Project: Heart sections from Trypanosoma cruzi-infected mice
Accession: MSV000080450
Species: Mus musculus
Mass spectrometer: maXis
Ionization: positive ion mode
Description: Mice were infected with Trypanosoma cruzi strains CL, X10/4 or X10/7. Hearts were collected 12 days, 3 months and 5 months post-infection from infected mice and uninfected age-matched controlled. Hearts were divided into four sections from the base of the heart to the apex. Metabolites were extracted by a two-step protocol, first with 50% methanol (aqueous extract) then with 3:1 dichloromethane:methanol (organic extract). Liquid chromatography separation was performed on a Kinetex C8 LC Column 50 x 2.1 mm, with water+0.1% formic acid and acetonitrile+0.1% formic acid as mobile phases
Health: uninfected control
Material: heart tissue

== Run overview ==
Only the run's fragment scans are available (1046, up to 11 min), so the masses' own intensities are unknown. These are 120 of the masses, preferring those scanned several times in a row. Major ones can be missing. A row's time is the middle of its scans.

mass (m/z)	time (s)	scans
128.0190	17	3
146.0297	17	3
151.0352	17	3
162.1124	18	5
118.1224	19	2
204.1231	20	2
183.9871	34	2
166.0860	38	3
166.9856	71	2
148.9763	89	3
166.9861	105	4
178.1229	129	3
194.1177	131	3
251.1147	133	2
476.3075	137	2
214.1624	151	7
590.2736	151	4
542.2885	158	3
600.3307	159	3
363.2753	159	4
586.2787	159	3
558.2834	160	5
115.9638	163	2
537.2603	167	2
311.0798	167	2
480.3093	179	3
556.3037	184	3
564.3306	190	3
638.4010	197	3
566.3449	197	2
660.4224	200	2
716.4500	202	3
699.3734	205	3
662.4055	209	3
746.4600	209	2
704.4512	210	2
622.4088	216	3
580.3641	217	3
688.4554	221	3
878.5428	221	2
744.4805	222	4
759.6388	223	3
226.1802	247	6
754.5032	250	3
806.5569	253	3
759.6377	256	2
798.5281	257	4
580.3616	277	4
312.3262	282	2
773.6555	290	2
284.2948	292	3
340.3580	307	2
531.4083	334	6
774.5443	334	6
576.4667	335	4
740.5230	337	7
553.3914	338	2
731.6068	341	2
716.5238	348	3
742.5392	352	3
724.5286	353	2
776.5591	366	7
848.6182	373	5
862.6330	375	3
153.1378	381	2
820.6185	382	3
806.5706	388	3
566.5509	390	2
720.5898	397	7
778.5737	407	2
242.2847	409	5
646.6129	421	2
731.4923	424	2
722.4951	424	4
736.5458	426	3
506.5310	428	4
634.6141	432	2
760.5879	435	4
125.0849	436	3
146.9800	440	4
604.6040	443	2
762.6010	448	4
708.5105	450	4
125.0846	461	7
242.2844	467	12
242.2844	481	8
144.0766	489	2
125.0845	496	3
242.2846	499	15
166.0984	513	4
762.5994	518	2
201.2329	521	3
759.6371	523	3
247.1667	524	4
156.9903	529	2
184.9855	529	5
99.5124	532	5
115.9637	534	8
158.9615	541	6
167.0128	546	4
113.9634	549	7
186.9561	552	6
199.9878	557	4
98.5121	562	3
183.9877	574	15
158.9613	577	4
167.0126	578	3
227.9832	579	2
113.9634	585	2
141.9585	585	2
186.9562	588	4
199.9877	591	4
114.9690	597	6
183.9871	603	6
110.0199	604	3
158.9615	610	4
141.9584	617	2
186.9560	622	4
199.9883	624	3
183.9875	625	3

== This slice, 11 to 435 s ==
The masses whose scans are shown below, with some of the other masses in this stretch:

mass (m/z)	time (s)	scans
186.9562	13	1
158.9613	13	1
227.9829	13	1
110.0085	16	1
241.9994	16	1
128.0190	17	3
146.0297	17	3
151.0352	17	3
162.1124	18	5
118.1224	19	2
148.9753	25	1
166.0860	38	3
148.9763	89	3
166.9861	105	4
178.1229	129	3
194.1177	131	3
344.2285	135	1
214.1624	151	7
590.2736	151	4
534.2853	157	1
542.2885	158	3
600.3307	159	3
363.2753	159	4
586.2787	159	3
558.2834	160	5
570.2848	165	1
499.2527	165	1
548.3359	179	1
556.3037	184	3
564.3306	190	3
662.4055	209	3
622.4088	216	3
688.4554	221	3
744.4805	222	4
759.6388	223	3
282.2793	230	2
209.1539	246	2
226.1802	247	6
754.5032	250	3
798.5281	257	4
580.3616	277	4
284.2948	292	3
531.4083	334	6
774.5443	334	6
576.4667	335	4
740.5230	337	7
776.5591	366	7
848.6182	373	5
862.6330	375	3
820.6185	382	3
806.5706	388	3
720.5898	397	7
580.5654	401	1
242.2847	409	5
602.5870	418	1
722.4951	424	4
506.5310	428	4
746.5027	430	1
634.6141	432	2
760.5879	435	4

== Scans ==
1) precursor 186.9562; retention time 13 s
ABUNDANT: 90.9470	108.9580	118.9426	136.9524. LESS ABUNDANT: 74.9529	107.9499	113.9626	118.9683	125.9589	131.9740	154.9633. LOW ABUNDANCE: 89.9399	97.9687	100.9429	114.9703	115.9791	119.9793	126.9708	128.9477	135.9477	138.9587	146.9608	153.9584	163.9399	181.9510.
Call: Reads as inorganic or metal-containing ion. Estimated probability 0.80.

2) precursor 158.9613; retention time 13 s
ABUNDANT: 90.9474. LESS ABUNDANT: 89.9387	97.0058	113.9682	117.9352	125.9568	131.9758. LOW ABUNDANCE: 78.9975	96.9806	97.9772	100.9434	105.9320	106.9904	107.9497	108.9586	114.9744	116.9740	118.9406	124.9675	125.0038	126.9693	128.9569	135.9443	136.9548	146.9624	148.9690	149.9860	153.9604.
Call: Reads as salt cluster ion. Estimated probability 0.80.

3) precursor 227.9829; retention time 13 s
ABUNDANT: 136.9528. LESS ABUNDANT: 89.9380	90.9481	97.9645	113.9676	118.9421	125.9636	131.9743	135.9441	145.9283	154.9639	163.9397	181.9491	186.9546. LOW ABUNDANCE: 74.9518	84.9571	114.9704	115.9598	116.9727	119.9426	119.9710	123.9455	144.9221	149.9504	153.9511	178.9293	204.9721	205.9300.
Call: Reads as inorganic or metal-containing ion. Estimated probability 0.80.

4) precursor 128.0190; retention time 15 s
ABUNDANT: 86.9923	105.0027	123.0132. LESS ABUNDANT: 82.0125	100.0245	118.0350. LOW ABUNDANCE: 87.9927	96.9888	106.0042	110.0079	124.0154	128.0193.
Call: Likely magnesium adduct ion: MgC3H6NO3+. Estimated probability 0.73.

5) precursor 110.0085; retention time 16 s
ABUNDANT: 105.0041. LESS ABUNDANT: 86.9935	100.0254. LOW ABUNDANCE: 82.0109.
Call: Likely magnesium adduct ion: MgC3H4NO2+. Estimated probability 0.96.

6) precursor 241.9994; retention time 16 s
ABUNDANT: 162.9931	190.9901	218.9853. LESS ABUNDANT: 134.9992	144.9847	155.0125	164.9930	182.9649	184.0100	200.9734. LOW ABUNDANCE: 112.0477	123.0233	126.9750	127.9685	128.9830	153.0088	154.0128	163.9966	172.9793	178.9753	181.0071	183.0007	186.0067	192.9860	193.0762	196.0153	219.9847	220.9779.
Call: Reads as inorganic or metal-containing ion. A better scan would help confirm this. Estimated probability 0.78.

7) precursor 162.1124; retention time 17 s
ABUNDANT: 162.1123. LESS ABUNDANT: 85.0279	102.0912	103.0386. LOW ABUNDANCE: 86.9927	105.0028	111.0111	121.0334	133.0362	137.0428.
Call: Ion formula C7H16NO3+; adduct and structure open. A better scan would help confirm this. Estimated probability 0.98.
Peak formulas, by exact mass: m/z 162.1123 C7H16NO3+ (precursor); m/z 103.0386 C4H7O3+ (C3H9N lost); m/z 102.0912 C5H12NO+ (C2H4O2 lost); m/z 85.0279 C4H5O2+

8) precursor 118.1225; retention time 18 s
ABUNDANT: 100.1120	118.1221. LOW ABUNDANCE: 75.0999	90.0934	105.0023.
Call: C6H16NO+; most likely C6H15NO as [M+H]+. No structure assigned. A better scan would help confirm this. Estimated probability 0.90.
Peak formulas, by exact mass: m/z 118.1221 C6H16NO+ (precursor); m/z 100.1120 C6H14N+ (H2O lost)
Structure candidates for C6H15NO [M+H]+, most likely first: N,N-Diethylethanolamine, CCN(CC)CCO 0.33; 1-(dimethylamino)-2-methylpropan-2-ol, CN(C)CC(C)(C)O 0.04; 3-(methylamino)pentan-3-ol, CCC(O)(CC)NC 0.03; none of these 0.60

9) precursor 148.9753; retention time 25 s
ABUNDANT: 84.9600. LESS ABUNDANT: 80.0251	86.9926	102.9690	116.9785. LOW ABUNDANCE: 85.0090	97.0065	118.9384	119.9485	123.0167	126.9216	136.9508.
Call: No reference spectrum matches. No confident formula. Neutral losses: CH2O2 to 102.9690, CH2O2 + H2O to 84.9600.

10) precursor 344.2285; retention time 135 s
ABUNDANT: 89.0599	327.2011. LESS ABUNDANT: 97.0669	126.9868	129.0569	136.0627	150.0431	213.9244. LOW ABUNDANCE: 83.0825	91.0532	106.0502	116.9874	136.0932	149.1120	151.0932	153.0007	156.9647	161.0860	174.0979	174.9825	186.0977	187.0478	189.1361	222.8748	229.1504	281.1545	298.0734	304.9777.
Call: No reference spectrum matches. No confident formula. Neutral losses: NH3 to 327.2011. Low-mass fragments fit 89.0599 C4H9O2+. Often a marker: 89.0599 (polyethylene glycol unit); isomers are possible.

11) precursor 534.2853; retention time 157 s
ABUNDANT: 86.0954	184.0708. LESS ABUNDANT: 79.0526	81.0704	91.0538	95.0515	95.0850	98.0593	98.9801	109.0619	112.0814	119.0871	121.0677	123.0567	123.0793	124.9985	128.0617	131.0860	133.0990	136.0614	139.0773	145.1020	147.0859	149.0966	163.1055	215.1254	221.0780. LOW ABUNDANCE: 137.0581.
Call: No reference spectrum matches. No confident formula. Low-mass fragments fit 149.0966 C10H13O+, 145.1020 C11H13+, 131.0860 C10H11+, 95.0850 C7H11+, 91.0538 C7H7+, 86.0954 C5H12N+, 81.0704 C6H9+. Often a marker: 91.0538 (benzyl or tropylium); isomers are possible.

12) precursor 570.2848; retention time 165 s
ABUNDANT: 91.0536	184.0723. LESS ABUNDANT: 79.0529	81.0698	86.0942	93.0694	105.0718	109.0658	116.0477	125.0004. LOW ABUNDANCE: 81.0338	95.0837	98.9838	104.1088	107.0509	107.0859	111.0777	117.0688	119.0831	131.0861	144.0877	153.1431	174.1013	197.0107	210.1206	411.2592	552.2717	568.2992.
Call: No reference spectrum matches. No confident formula. Low-mass fragments fit 131.0861 C10H11+, 109.0658 C7H9O+, 107.0859 C8H11+, 93.0694 C7H9+, 81.0698 C6H9+.

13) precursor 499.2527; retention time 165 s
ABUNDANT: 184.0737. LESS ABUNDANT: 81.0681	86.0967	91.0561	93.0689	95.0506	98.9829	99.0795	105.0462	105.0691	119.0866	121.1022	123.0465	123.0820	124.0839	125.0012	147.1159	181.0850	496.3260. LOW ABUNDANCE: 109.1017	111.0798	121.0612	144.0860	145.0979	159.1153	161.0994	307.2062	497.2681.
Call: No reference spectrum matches. No confident formula. Low-mass fragments fit 121.1022 C9H13+, 109.1017 C8H13+, 86.0967 C5H12N+.

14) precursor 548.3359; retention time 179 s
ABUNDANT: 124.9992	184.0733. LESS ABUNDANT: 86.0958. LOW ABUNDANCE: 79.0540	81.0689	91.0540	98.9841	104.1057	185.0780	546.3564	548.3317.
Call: Ion formula C27H51NO8P+; adduct and structure open. Estimated probability 0.94.
Peak formulas, by exact mass: m/z 548.3317 C27H51NO8P+ (precursor); m/z 104.1057 C5H14NO+; m/z 98.9841 H4O4P+; m/z 91.0540 C7H7+; m/z 86.0958 C5H12N+; m/z 81.0689 C6H9+; m/z 79.0540 C6H7+

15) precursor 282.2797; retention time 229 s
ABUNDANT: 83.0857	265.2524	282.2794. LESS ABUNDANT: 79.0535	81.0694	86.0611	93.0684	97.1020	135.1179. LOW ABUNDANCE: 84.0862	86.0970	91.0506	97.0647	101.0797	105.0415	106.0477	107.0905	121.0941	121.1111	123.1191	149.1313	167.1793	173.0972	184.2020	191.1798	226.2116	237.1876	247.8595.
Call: Ion formula C18H36NO+; adduct and structure open. Estimated probability 1.00.
Peak formulas, by exact mass: m/z 282.2794 C18H36NO+ (precursor); m/z 265.2524 C18H33O+ (NH3 lost); m/z 167.1793 C12H23+ (C6H13NO lost); m/z 149.1313 C11H17+; m/z 97.1020 C7H13+ (C11H23NO lost); m/z 97.0647 C6H9O+ (C12H27N lost); m/z 93.0684 C7H9+; m/z 86.0970 C5H12N+ (C13H24O lost); m/z 86.0611 C4H8NO+ (C14H28 lost); m/z 83.0857 C6H11+ (C12H25NO lost); m/z 81.0694 C6H9+; m/z 79.0535 C6H7+

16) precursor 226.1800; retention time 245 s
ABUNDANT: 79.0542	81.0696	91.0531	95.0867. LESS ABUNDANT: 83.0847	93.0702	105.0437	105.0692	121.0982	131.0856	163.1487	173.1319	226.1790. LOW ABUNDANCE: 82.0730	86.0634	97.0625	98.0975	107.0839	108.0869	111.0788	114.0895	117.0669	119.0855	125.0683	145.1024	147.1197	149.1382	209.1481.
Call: Ion formula C13H24NO2+; adduct and structure open. Estimated probability 0.99.
Peak formulas, by exact mass: m/z 226.1790 C13H24NO2+ (precursor); m/z 173.1319 C13H17+ (2 H2O + NH3 lost); m/z 163.1487 C12H19+ (CH5NO2 lost); m/z 131.0856 C10H11+; m/z 119.0855 C9H11+; m/z 111.0788 C7H11O+ (C6H13NO lost); m/z 107.0839 C8H11+ (C5H13NO2 lost); m/z 105.0692 C8H9+; m/z 98.0975 C6H12N+ (C7H12O2 lost); m/z 93.0702 C7H9+ (C6H15NO2 lost); m/z 91.0531 C7H7+; m/z 83.0847 C6H11+ (C7H13NO2 lost); m/z 81.0696 C6H9+ (C7H15NO2 lost); m/z 79.0542 C6H7+ (C7H17NO2 lost)

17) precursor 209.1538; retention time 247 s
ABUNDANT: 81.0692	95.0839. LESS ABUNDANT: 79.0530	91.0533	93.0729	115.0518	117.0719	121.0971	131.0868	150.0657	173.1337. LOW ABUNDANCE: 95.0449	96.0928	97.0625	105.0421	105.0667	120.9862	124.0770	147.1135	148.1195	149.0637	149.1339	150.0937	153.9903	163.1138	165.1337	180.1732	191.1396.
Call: Ion formula C13H21O2+; adduct and structure open. Estimated probability 0.99.
Peak formulas, by exact mass: m/z 95.0839 C7H11+ (C6H10O2 lost); m/z 91.0533 C7H7+ (C6H14O2 lost); m/z 81.0692 C6H9+ (C7H12O2 lost); m/z 79.0530 C6H7+ (C7H14O2 lost)

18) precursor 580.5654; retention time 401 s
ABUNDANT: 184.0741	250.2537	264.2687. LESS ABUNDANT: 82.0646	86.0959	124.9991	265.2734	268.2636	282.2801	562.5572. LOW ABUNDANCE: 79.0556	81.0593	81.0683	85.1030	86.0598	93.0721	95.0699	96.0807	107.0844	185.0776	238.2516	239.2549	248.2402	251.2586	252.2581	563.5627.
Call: Level 3: Cer 37:1;O2 | C37H73NO3 | [M+H]+.
Peak formulas, by exact mass: m/z 562.5572 C37H72NO2+ (H2O lost); m/z 282.2801 C18H36NO+; m/z 268.2636 C17H34NO+; m/z 264.2687 C18H34N+; m/z 250.2537 C17H32N+; m/z 238.2516 C16H32N+; m/z 107.0844 C8H11+; m/z 96.0807 C6H10N+; m/z 86.0598 C4H8NO+; m/z 82.0646 C5H8N+; m/z 81.0683 C6H9+

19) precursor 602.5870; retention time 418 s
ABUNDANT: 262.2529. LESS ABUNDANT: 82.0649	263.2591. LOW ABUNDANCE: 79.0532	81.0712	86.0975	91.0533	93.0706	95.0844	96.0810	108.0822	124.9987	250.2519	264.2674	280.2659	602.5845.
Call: Ion formula C40H76NO2+; adduct and structure open. Estimated probability 1.00.
Peak formulas, by exact mass: m/z 602.5845 C40H76NO2+ (precursor); m/z 264.2674 C18H34N+; m/z 262.2529 C18H32N+; m/z 250.2519 C17H32N+; m/z 96.0810 C6H10N+; m/z 95.0844 C7H11+; m/z 93.0706 C7H9+; m/z 91.0533 C7H7+; m/z 86.0975 C5H12N+; m/z 82.0649 C5H8N+; m/z 79.0532 C6H7+

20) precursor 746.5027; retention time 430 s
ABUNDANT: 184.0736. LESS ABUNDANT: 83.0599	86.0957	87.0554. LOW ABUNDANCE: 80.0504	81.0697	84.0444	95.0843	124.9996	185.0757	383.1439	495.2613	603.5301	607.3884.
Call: Ion formula probably C41H74NNaO7P+. This ion alone may not settle the call. Estimated probability 0.54.
Peak formulas, by exact mass: m/z 95.0843 C7H11+; m/z 86.0957 C5H12N+; m/z 84.0444 C4H6NO+; m/z 81.0697 C6H9+; m/z 80.0504 C5H6N+

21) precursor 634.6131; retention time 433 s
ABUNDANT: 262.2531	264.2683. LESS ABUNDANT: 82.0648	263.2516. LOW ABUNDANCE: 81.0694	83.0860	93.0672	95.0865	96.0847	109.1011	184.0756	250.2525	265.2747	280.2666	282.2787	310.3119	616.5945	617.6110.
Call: [M+H]+ of Cer 41:2;O2, C41H79NO3 (rule-based lipid annotation).
Peak formulas, by exact mass: m/z 310.3119 C20H40NO+; m/z 282.2787 C18H36NO+; m/z 264.2683 C18H34N+; m/z 262.2531 C18H32N+; m/z 250.2525 C17H32N+; m/z 109.1011 C8H13+; m/z 95.0865 C7H11+; m/z 83.0860 C6H11+; m/z 82.0648 C5H8N+; m/z 81.0694 C6H9+

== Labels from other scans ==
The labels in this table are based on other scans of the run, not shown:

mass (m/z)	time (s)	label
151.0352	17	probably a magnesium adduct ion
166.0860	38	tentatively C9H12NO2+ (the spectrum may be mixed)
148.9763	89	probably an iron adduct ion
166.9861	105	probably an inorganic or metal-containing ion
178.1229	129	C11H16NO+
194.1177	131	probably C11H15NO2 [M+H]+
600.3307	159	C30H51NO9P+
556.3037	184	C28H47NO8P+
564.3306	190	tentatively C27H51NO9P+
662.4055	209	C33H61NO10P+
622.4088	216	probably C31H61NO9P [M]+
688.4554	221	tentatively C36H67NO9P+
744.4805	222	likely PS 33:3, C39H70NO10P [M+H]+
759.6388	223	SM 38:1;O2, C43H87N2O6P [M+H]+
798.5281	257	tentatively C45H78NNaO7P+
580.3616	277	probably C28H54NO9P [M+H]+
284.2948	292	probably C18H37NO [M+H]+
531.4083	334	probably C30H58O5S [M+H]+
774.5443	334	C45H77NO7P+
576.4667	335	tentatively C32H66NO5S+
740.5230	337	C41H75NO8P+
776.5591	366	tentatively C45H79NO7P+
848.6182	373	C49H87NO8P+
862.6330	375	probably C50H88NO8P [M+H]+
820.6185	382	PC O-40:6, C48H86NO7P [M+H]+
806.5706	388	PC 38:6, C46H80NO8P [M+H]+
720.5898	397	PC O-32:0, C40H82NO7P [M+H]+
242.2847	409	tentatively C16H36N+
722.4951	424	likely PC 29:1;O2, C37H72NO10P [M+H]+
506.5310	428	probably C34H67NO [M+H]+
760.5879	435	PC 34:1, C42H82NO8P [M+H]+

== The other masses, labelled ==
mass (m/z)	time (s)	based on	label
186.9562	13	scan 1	probably an inorganic or metal-containing ion
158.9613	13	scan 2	probably a salt cluster ion
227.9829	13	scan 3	probably an inorganic or metal-containing ion
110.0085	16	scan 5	probably a magnesium adduct ion
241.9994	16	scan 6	probably an inorganic or metal-containing ion
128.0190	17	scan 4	probably a magnesium adduct ion
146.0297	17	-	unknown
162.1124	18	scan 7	probably C7H16NO3+
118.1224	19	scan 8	probably C6H15NO [M+H]+
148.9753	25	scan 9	unknown
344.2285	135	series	likely a PEG-type polymer or detergent, one of a series with steps of C2H4O
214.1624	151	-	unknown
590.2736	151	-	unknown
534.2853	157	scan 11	unknown
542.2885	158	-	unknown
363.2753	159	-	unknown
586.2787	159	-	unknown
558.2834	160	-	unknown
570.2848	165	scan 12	unknown
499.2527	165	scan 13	unknown
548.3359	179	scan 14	C27H51NO8P+
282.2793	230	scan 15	C18H36NO+
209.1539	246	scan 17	C13H21O2+
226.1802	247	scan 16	C13H24NO2+
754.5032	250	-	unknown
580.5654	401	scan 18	Cer 37:1;O2, C37H73NO3 [M+H]+
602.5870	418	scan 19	C40H76NO2+
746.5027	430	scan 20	tentatively C41H74NNaO7P+
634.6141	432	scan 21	Cer 41:2;O2, C41H79NO3 [M+H]+